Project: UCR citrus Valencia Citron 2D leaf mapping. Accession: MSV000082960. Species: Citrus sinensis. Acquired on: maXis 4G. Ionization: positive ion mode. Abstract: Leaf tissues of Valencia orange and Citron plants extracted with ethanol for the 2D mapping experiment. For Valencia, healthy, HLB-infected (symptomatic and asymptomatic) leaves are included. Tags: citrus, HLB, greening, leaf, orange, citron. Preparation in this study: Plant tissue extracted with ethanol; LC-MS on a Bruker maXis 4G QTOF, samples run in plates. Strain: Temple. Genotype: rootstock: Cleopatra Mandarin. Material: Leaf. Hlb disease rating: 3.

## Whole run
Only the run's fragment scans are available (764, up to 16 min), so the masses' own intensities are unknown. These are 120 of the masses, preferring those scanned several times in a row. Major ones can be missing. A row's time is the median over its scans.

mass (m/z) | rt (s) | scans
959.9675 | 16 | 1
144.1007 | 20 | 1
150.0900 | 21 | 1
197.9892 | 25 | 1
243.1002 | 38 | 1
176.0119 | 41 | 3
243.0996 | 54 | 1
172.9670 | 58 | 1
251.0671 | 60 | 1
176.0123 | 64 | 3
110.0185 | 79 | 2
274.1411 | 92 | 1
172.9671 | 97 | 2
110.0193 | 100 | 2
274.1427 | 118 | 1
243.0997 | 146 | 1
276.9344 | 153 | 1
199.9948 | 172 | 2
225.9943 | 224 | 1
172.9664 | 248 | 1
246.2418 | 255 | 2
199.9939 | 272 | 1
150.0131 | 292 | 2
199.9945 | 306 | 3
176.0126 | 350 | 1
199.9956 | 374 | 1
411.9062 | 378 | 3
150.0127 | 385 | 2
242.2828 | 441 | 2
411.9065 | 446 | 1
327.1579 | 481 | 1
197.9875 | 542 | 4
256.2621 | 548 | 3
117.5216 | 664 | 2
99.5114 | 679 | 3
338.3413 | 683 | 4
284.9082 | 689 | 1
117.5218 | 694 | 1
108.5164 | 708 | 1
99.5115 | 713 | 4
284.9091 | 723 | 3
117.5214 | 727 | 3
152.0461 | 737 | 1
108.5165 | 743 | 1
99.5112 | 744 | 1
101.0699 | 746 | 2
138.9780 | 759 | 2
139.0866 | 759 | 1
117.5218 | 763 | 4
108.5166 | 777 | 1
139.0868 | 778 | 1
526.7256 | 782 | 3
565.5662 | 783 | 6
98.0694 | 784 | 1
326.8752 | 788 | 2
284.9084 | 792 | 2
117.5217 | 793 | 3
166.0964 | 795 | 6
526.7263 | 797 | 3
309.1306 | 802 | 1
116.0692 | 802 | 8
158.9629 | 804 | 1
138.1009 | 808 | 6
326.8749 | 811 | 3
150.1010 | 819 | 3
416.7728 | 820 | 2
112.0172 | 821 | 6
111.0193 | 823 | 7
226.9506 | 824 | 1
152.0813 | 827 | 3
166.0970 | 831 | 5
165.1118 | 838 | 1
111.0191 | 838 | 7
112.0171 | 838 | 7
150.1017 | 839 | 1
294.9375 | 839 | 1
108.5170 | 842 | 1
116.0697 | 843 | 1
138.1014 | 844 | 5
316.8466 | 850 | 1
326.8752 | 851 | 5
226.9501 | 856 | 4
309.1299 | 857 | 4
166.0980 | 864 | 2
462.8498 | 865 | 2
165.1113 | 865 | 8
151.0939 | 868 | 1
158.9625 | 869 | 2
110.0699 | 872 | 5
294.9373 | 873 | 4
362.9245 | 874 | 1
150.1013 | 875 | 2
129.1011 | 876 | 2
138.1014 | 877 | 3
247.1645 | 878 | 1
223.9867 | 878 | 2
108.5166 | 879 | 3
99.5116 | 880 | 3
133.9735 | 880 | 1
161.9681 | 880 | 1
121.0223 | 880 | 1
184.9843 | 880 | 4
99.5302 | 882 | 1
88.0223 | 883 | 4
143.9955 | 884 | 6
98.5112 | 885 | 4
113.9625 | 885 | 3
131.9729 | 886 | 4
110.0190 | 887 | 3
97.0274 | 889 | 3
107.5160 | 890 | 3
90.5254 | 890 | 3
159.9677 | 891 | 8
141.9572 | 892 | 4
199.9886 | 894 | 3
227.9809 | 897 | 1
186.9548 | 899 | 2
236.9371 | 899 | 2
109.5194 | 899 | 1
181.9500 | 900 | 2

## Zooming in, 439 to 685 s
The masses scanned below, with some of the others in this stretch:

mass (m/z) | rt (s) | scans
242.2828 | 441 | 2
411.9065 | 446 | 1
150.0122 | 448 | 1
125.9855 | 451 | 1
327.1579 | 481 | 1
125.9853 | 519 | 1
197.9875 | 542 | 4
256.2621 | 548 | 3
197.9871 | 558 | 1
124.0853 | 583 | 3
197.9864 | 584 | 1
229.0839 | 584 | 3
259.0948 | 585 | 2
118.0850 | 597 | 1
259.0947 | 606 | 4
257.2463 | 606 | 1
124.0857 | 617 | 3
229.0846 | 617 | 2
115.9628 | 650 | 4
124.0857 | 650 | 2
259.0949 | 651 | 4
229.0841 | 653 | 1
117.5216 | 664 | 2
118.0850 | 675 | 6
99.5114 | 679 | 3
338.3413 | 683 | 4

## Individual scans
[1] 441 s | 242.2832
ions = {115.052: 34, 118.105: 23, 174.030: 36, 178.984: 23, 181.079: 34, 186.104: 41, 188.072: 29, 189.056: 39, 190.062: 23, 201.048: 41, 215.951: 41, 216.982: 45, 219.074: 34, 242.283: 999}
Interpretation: Best ion formula, uncertain: C16H36N+. This scan alone may not settle the call.

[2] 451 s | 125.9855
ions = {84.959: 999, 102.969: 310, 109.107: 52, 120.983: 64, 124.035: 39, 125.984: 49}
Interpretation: Likely calcium adduct ion: CaC3H4NO2+. Estimated probability 0.89.

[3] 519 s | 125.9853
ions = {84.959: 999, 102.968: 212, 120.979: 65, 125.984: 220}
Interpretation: Likely calcium adduct ion: CaC3H4NO2+. Estimated probability 0.89.

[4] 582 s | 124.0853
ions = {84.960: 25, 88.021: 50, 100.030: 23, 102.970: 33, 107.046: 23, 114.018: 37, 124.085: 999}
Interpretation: Likely inorganic or metal-containing ion. This scan alone may not settle the call. Estimated probability 0.61.

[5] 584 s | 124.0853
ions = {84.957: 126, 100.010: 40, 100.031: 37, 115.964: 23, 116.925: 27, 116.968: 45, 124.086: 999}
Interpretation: Likely inorganic or metal-containing ion. This scan alone may not settle the call. Estimated probability 0.68.

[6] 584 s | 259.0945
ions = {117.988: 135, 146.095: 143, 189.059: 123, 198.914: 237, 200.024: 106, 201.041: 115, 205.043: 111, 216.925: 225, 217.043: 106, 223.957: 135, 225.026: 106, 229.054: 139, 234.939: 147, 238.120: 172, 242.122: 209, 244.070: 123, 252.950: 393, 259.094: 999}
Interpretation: Ion formula C15H15O4+; adduct and structure open. This scan alone may not settle the call. Much of the strong signal is not assigned to this ion.

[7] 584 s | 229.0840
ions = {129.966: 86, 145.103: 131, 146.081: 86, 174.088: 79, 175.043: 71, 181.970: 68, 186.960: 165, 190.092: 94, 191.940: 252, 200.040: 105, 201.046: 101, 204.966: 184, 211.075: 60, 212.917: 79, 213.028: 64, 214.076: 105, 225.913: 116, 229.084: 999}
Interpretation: Best ion formula, uncertain: C14H13O3+. This scan alone may not settle the call.

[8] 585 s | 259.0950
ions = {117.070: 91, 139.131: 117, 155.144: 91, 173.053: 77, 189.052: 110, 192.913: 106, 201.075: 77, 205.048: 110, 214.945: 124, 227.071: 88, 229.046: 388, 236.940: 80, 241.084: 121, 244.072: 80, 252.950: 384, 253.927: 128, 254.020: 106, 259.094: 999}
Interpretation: Ion formula C15H15O4+; adduct and structure open. This scan alone may not settle the call.

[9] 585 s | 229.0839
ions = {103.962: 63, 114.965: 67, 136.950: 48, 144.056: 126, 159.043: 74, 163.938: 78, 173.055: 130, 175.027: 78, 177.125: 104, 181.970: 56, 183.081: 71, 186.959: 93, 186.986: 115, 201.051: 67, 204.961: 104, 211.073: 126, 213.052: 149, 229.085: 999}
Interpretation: Best ion formula, uncertain: C14H13O3+. This scan alone may not settle the call.

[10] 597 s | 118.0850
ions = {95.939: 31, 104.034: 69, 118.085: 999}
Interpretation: Ion formula C5H12NO2+; adduct and structure open. This scan alone may not settle the call.

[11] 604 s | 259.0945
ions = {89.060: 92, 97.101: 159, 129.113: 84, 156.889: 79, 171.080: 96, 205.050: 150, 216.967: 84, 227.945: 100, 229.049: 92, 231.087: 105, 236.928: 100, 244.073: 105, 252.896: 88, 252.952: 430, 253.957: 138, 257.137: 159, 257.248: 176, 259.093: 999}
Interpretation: No confident formula. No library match.

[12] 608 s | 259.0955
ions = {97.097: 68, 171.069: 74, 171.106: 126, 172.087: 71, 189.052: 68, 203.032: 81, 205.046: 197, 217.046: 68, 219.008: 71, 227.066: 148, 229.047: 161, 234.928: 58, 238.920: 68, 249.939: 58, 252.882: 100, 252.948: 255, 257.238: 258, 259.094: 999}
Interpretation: Ion formula C15H15O4+; adduct and structure open. This scan alone may not settle the call. Much of the strong signal is not assigned to this ion.

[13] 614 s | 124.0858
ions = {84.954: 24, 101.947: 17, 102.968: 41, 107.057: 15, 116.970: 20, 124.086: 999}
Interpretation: Best ion formula, uncertain: C6H10N3+. This scan alone may not settle the call.

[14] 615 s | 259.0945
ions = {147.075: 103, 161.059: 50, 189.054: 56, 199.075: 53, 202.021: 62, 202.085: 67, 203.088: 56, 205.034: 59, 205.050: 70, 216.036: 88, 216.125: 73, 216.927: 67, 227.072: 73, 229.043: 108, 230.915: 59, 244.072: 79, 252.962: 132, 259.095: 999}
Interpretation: Ion formula C15H15O4+; adduct and structure open. This scan alone may not settle the call.

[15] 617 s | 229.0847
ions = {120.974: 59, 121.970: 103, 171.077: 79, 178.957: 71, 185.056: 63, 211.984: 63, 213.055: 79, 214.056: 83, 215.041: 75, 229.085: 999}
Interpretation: Ion formula C14H13O3+; adduct and structure open. This scan alone may not settle the call.

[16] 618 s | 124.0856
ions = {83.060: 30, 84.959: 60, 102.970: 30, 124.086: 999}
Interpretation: Likely inorganic or metal-containing ion. This scan alone may not settle the call. Estimated probability 0.77.

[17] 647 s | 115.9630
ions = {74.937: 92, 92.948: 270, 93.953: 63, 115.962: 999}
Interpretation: Likely inorganic or metal-containing ion. This scan alone may not settle the call. Estimated probability 0.78.

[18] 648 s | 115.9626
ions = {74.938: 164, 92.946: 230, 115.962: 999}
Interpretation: Likely inorganic or metal-containing ion. This scan alone may not settle the call. Estimated probability 0.78.

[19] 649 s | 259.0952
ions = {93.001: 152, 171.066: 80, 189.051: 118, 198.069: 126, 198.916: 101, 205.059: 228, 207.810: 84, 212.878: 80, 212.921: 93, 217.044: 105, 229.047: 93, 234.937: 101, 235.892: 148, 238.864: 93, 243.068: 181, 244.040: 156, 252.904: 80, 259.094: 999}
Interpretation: Best ion formula, uncertain: C15H15O4+. This scan alone may not settle the call.

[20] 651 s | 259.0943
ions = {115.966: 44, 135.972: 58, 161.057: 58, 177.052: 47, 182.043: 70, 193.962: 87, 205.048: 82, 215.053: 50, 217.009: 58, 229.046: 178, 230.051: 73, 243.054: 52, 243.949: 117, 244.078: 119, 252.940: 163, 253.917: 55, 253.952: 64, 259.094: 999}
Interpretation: Ion formula C15H15O4+; adduct and structure open. This scan alone may not settle the call.

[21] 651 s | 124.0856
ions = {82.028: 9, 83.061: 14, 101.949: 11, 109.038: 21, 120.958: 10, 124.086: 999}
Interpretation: Likely inorganic or metal-containing ion. This scan alone may not settle the call. Estimated probability 0.72.

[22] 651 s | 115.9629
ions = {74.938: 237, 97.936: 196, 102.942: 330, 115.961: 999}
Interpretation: Likely inorganic or metal-containing ion. This scan alone may not settle the call. Estimated probability 0.77.

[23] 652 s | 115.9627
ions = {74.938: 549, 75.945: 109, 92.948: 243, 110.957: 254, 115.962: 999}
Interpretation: Likely inorganic or metal-containing ion. This scan alone may not settle the call. Estimated probability 0.76.

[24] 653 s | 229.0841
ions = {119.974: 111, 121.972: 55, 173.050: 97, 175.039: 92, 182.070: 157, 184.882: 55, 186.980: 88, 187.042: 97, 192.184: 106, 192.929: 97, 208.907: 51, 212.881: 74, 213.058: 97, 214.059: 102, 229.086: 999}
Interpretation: Ion formula C14H13O3+; adduct and structure open. This scan alone may not settle the call.

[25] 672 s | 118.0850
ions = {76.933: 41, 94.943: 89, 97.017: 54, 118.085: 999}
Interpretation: Ion formula C5H12NO2+; adduct and structure open. This scan alone may not settle the call.

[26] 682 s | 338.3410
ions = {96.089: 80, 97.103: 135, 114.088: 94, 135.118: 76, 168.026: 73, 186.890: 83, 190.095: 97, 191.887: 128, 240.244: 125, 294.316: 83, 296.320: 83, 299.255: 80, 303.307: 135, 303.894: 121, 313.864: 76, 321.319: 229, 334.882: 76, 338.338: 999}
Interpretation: Best ion formula, uncertain: C22H44NO+.

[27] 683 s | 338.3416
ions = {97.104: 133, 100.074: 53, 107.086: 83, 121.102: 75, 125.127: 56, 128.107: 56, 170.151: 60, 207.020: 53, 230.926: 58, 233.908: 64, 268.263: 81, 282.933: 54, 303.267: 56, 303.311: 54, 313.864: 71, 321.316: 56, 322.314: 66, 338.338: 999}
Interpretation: Precursor loses NH3 to 321.316. No confident formula. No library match.

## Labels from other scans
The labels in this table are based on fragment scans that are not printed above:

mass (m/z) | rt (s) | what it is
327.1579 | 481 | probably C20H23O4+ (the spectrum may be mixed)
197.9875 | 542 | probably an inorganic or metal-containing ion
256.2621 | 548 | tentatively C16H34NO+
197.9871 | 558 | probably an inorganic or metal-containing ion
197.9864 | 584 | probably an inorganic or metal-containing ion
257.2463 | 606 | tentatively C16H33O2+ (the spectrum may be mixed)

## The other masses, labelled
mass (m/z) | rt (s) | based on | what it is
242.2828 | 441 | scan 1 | tentatively C16H36N+
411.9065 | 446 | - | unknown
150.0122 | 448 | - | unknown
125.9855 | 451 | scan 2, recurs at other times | probably a calcium adduct ion (perhaps background, or a peak's tail)
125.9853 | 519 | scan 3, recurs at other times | probably a calcium adduct ion (perhaps background, or a peak's tail)
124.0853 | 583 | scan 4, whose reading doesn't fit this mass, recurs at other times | unknown (perhaps background, or a peak's tail)
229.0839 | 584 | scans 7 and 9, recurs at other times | tentatively C14H13O3+ (perhaps background, or a peak's tail)
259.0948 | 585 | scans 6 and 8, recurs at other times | probably C15H15O4+ (the spectrum may be mixed) (perhaps background, or a peak's tail)
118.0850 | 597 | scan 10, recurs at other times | probably C5H12NO2+ (perhaps background, or a peak's tail)
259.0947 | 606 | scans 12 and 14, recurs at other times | probably C15H15O4+ (the spectrum may be mixed) (perhaps background, or a peak's tail)
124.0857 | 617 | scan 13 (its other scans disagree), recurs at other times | tentatively C6H10N3+ (perhaps background, or a peak's tail)
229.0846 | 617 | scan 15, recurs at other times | probably C14H13O3+ (perhaps background, or a peak's tail)
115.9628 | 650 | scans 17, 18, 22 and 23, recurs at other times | probably an inorganic or metal-containing ion (perhaps background, or a peak's tail)
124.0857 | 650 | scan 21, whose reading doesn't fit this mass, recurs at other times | unknown (perhaps background, or a peak's tail)
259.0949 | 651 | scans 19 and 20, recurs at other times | tentatively C15H15O4+ (perhaps background, or a peak's tail)
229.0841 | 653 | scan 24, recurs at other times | probably C14H13O3+ (perhaps background, or a peak's tail)
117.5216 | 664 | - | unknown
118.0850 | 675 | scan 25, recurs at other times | probably C5H12NO2+ (perhaps background, or a peak's tail)
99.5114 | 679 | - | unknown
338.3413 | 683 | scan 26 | tentatively C22H44NO+